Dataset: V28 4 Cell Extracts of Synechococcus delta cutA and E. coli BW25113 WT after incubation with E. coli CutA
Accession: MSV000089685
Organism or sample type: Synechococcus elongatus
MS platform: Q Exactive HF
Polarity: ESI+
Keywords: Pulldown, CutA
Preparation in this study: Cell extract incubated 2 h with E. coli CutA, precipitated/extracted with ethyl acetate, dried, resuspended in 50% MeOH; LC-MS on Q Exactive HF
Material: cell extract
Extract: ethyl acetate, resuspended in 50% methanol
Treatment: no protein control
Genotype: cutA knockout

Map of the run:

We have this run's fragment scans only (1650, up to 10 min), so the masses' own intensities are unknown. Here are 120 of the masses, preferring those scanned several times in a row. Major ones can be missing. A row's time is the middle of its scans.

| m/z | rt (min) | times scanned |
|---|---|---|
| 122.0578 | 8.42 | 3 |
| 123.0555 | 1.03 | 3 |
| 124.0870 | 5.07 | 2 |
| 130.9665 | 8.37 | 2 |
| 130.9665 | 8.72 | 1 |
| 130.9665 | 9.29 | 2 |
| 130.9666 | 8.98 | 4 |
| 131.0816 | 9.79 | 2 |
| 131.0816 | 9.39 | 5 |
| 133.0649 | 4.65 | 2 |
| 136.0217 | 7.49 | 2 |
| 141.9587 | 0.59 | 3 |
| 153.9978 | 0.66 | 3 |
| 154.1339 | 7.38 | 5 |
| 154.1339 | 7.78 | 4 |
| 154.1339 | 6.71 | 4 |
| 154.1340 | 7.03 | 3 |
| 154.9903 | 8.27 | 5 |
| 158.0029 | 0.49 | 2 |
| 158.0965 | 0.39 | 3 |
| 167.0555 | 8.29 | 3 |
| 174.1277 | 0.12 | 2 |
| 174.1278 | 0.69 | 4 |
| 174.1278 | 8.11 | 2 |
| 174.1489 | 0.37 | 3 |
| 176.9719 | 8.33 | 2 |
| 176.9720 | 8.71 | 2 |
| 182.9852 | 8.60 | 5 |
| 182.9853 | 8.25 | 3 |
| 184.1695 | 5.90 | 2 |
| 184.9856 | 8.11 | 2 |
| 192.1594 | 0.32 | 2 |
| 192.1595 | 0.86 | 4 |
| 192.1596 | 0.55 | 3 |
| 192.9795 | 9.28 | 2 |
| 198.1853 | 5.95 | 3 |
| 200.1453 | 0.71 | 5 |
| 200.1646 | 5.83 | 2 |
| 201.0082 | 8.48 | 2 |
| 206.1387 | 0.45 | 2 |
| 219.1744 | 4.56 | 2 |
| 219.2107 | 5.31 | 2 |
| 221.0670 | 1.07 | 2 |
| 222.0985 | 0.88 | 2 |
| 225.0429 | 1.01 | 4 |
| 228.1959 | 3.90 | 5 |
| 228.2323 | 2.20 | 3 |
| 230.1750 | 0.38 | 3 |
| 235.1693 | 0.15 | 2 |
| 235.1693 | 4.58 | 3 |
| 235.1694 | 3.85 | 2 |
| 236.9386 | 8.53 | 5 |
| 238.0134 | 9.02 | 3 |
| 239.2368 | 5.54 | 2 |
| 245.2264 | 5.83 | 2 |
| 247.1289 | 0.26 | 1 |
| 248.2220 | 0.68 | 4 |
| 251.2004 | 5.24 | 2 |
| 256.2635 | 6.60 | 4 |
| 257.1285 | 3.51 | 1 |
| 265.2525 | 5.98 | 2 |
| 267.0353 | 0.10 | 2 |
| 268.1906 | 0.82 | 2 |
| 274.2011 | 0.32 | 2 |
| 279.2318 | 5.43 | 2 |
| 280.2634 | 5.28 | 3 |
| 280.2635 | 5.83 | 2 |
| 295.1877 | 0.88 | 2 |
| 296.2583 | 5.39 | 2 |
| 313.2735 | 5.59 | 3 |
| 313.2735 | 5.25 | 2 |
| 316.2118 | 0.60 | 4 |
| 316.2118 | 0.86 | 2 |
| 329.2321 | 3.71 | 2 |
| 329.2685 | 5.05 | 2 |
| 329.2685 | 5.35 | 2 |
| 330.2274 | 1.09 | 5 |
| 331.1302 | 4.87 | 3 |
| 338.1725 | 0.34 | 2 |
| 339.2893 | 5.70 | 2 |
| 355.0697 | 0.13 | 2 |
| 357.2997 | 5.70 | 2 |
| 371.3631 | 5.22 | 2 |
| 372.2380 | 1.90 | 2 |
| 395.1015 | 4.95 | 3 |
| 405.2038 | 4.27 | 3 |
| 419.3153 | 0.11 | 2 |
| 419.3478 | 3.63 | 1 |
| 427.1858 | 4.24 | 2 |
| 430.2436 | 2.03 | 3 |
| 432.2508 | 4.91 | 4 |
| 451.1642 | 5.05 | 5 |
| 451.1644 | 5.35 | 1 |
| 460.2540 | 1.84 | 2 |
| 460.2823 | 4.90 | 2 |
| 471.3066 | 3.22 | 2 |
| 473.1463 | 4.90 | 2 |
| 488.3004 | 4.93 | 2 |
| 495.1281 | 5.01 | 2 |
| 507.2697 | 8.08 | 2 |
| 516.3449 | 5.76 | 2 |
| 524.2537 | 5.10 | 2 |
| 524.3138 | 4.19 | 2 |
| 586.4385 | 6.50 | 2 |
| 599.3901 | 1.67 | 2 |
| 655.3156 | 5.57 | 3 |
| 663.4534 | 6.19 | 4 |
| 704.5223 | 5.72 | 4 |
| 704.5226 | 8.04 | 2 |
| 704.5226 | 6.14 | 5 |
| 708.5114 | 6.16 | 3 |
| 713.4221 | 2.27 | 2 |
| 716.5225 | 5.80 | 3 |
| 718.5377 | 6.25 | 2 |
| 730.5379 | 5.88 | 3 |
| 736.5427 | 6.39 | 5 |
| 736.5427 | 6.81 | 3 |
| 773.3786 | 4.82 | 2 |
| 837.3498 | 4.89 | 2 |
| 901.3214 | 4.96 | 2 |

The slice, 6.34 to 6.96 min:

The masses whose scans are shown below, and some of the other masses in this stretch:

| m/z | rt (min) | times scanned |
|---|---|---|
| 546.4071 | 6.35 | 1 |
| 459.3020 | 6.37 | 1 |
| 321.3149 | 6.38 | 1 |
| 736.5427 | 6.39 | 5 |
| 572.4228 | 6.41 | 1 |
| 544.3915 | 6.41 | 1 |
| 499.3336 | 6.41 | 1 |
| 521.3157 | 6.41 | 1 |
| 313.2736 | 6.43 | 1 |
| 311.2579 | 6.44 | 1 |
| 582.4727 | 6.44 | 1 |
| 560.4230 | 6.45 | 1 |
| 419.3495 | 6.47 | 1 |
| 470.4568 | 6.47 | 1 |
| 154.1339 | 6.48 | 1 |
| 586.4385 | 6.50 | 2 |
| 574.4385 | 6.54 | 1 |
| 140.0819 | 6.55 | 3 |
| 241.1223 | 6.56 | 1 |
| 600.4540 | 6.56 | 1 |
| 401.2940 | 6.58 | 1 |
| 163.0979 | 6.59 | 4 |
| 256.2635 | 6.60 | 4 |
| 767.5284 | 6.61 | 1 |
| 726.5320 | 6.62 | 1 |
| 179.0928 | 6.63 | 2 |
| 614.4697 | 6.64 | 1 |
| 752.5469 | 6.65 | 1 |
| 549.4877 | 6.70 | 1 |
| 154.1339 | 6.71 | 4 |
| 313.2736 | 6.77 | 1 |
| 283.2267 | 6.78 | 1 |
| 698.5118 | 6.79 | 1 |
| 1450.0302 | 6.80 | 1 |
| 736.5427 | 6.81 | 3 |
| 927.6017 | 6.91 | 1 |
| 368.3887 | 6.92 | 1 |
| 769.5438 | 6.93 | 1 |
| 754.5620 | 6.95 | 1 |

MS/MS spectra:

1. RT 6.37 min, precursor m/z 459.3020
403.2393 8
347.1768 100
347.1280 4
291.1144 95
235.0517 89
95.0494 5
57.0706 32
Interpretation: Ion C28H44O3P+, likely [M+H]+ of C28H43O3P; structure open. Class: Benzene and substituted derivatives.
Peak formulas, by exact mass: m/z 57.0706 C4H9+; m/z 235.0517 C12H12O3P+; m/z 291.1144 C16H20O3P+
Ranked candidates for C28H43O3P [M+H]+: bis(2,4-ditert-butylphenyl) hydrogen phosphite, CC(C)(C)c1ccc(OP(O)Oc2ccc(C(C)(C)C)cc2C(C)(C)C)c(C(C)(C)C)c1: 49%; bis(3,5-ditert-butylphenyl) hydrogen phosphite, CC(C)(C)c1cc(OP(O)Oc2cc(C(C)(C)C)cc(C(C)(C)C)c2)cc(C(C)(C)C)c1: 3%; bis(3,4-ditert-butylphenyl) hydrogen phosphite, CC(C)(C)c1ccc(OP(O)Oc2ccc(C(C)(C)C)c(C(C)(C)C)c2)cc1C(C)(C)C: 3%; none of these: 45%

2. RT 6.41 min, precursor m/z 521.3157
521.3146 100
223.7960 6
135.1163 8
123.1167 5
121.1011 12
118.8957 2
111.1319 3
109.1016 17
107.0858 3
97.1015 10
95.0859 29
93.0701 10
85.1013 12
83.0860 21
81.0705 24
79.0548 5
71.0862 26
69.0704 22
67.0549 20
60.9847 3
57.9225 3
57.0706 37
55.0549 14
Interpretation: Low-mass fragments fit 121.1011 C9H13+, 109.1016 C8H13+, 107.0858 C8H11+, 97.1015 C7H13+, 95.0859 C7H11+, 93.0701 C7H9+, 85.1013 C6H13+, 83.0860 C6H11+, 81.0705 C6H9+, 79.0548 C6H7+, 71.0862 C5H11+, 69.0704 C5H9+, 67.0549 C5H7+.

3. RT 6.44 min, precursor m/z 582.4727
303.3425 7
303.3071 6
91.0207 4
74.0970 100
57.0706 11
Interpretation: Ion formula probably C34H64NO6+.
Peak formulas, by exact mass: m/z 57.0706 C4H9+; m/z 74.0970 C4H12N+

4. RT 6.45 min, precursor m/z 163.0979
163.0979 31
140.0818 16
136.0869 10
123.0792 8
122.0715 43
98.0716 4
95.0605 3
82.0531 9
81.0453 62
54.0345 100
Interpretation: The ion is C8H11N4+.
Peak formulas, by exact mass: m/z 54.0345 C3H4N+; m/z 81.0453 C4H5N2+; m/z 122.0715 C6H8N3+; m/z 136.0869 C7H10N3+; m/z 163.0979 precursor

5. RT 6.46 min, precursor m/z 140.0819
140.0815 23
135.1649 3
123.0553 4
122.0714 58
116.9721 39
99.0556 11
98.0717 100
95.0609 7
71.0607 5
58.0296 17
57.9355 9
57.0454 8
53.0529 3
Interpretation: Ion C6H10N3O+, likely [M+H]+ of C6H9N3O; structure open.
Peak formulas, by exact mass: m/z 57.0454 C2H5N2+; m/z 58.0296 C2H4NO+; m/z 71.0607 C3H7N2+; m/z 95.0609 C5H7N2+; m/z 98.0717 C4H8N3+; m/z 99.0556 C4H7N2O+; m/z 122.0714 C6H8N3+; m/z 123.0553 C6H7N2O+; m/z 140.0815 precursor

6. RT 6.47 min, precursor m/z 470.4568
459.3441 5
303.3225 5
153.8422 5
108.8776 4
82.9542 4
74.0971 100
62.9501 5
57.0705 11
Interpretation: The ion is C29H60NO3+.
Peak formulas, by exact mass: m/z 57.0705 C4H9+

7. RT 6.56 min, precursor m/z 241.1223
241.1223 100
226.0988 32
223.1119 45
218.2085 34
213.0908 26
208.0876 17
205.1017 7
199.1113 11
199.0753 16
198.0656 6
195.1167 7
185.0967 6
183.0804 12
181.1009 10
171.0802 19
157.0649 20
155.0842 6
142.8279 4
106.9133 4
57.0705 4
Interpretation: The ion is C16H17O2+.
Peak formulas, by exact mass: m/z 57.0705 C4H9+; m/z 157.0649 C11H9O+; m/z 171.0802 C12H11O+; m/z 181.1009 C14H13+; m/z 183.0804 C13H11O+; m/z 185.0967 C13H13O+; m/z 195.1167 C15H15+; m/z 199.0753 C13H11O2+; m/z 205.1017 C16H13+; m/z 213.0908 C14H13O2+; m/z 223.1119 C16H15O+; m/z 226.0988 C15H14O2+•; m/z 241.1223 precursor

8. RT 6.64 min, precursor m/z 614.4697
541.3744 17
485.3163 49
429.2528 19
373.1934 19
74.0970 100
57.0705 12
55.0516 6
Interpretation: Low-mass fragments fit 74.0970 C4H12N+, 57.0705 C4H9+.

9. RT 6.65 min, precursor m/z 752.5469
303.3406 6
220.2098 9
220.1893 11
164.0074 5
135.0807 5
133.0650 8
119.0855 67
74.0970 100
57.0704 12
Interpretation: Low-mass fragments fit 119.0855 C9H11+, 74.0970 C4H12N+, 57.0704 C4H9+. Tentative formulas, best first: C46H74NO7+, score 0.48.

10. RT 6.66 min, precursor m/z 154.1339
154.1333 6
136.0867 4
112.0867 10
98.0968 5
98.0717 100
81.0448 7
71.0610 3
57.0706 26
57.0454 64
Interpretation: Ion C8H16N3+, likely [M+H]+ of C8H15N3; structure open.
Peak formulas, by exact mass: m/z 57.0454 C2H5N2+; m/z 57.0706 C4H9+; m/z 81.0448 C4H5N2+; m/z 98.0717 C4H8N3+; m/z 98.0968 C6H12N+; m/z 112.0867 C5H10N3+; m/z 154.1333 precursor

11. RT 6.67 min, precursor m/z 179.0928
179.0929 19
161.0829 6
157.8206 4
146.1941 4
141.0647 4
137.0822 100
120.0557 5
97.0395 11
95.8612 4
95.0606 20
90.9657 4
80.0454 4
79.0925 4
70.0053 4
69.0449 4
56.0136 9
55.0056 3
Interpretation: The ion is C8H11N4O+.
Peak formulas, by exact mass: m/z 56.0136 C2H2NO+; m/z 95.0606 C5H7N2+; m/z 97.0395 C4H5N2O+; m/z 120.0557 C6H6N3+; m/z 137.0822 C6H9N4+; m/z 161.0829 C8H9N4+; m/z 179.0929 precursor

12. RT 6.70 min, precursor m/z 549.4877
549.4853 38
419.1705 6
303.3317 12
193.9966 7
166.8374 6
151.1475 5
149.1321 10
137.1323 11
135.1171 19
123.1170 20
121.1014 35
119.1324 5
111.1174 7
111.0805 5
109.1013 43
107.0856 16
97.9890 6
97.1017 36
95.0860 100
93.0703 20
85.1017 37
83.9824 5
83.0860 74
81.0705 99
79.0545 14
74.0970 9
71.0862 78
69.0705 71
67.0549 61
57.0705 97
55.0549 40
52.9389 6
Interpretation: The ion is C35H65O4+. Class: Glycerolipids.
Peak formulas, by exact mass: m/z 55.0549 C4H7+; m/z 57.0705 C4H9+; m/z 67.0549 C5H7+; m/z 69.0705 C5H9+; m/z 71.0862 C5H11+; m/z 79.0545 C6H7+; m/z 81.0705 C6H9+; m/z 83.0860 C6H11+; m/z 85.1017 C6H13+; m/z 93.0703 C7H9+; m/z 95.0860 C7H11+; m/z 97.1017 C7H13+; m/z 107.0856 C8H11+; m/z 109.1013 C8H13+; m/z 111.0805 C7H11O+; m/z 111.1174 C8H15+; m/z 121.1014 C9H13+; m/z 123.1170 C9H15+; m/z 135.1171 C10H15+; m/z 137.1323 C10H17+; m/z 149.1321 C11H17+; m/z 549.4853 precursor

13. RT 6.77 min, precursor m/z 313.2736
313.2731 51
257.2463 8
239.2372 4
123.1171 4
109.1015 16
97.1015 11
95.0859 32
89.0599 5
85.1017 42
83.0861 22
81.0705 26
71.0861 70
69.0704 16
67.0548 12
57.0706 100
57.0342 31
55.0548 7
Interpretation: The ion is C19H37O3+.
Peak formulas, by exact mass: m/z 55.0548 C4H7+; m/z 57.0342 C3H5O+; m/z 57.0706 C4H9+; m/z 67.0548 C5H7+; m/z 69.0704 C5H9+; m/z 71.0861 C5H11+; m/z 81.0705 C6H9+; m/z 83.0861 C6H11+; m/z 85.1017 C6H13+; m/z 95.0859 C7H11+; m/z 97.1015 C7H13+; m/z 109.1015 C8H13+; m/z 123.1171 C9H15+; m/z 313.2731 precursor

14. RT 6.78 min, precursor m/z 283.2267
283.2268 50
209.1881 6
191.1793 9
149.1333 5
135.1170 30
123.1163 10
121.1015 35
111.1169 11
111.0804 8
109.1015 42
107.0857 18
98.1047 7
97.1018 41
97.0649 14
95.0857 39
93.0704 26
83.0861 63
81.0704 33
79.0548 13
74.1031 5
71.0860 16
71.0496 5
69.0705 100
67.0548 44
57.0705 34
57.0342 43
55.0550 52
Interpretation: Ion C17H31O3+, likely [M+H-H2O]+ of C17H32O4; structure open. Class: Glycerolipids.
Peak formulas, by exact mass: m/z 55.0550 C4H7+; m/z 57.0342 C3H5O+; m/z 57.0705 C4H9+; m/z 67.0548 C5H7+; m/z 69.0705 C5H9+; m/z 71.0496 C4H7O+; m/z 71.0860 C5H11+; m/z 79.0548 C6H7+; m/z 81.0704 C6H9+; m/z 83.0861 C6H11+; m/z 93.0704 C7H9+; m/z 95.0857 C7H11+; m/z 97.0649 C6H9O+; m/z 97.1018 C7H13+; m/z 107.0857 C8H11+; m/z 109.1015 C8H13+; m/z 111.0804 C7H11O+; m/z 111.1169 C8H15+; m/z 121.1015 C9H13+; m/z 123.1163 C9H15+; m/z 135.1170 C10H15+; m/z 149.1333 C11H17+; m/z 191.1793 C14H23+; m/z 283.2268 precursor

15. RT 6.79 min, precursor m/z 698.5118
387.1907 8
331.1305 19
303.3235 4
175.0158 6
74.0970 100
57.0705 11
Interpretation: Low-mass fragments fit 74.0970 C4H12N+, 57.0705 C4H9+.

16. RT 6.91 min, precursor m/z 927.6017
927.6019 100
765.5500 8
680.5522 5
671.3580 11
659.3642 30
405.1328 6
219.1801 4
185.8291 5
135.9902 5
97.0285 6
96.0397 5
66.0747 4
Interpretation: Precursor loses C6H10O5 to 765.5500. Low-mass fragments fit 97.0285 C5H5O2+.

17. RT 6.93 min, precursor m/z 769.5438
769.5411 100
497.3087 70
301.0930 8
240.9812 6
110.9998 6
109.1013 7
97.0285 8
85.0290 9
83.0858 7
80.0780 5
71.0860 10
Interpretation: Low-mass fragments fit 109.1013 C8H13+, 97.0285 C5H5O2+, 85.0290 C4H5O2+, 83.0858 C6H11+, 71.0860 C5H11+.

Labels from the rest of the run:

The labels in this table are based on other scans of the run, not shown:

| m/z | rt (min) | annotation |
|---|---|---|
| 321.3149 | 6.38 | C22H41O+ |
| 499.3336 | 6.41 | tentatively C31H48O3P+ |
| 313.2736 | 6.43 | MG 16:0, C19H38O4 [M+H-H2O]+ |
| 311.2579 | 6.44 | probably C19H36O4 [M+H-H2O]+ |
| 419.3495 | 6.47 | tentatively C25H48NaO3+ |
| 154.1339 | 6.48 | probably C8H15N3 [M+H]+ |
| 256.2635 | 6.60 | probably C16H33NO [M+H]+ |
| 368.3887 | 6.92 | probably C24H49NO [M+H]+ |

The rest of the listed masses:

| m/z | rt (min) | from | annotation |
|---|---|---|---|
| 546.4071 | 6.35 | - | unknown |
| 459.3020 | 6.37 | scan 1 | probably C28H43O3P [M+H]+ |
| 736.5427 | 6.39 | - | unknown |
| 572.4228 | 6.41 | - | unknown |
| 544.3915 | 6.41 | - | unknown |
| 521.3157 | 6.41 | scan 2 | unknown |
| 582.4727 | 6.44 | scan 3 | tentatively C34H64NO6+ |
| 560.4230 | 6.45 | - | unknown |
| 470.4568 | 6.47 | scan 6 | C29H60NO3+ |
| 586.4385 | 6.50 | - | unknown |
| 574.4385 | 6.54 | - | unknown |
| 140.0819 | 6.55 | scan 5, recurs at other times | probably C6H9N3O [M+H]+ (perhaps background, or a peak's tail) |
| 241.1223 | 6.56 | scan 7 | C16H17O2+ |
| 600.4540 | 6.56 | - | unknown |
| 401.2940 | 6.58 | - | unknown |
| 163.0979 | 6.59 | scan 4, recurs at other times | C8H11N4+ (perhaps background, or a peak's tail) |
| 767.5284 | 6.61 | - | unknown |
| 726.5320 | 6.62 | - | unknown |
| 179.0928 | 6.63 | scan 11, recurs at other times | C8H11N4O+ (perhaps background, or a peak's tail) |
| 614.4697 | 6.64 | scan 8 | unknown |
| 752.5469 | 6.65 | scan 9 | unknown |
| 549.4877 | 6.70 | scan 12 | C35H65O4+ |
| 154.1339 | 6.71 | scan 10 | probably C8H15N3 [M+H]+ |
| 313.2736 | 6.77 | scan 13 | C19H37O3+ |
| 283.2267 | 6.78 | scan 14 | probably C17H32O4 [M+H-H2O]+ |
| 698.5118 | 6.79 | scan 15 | unknown |
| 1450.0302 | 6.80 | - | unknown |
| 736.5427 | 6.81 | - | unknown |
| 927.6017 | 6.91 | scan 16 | unknown |
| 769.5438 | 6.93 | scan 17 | unknown |
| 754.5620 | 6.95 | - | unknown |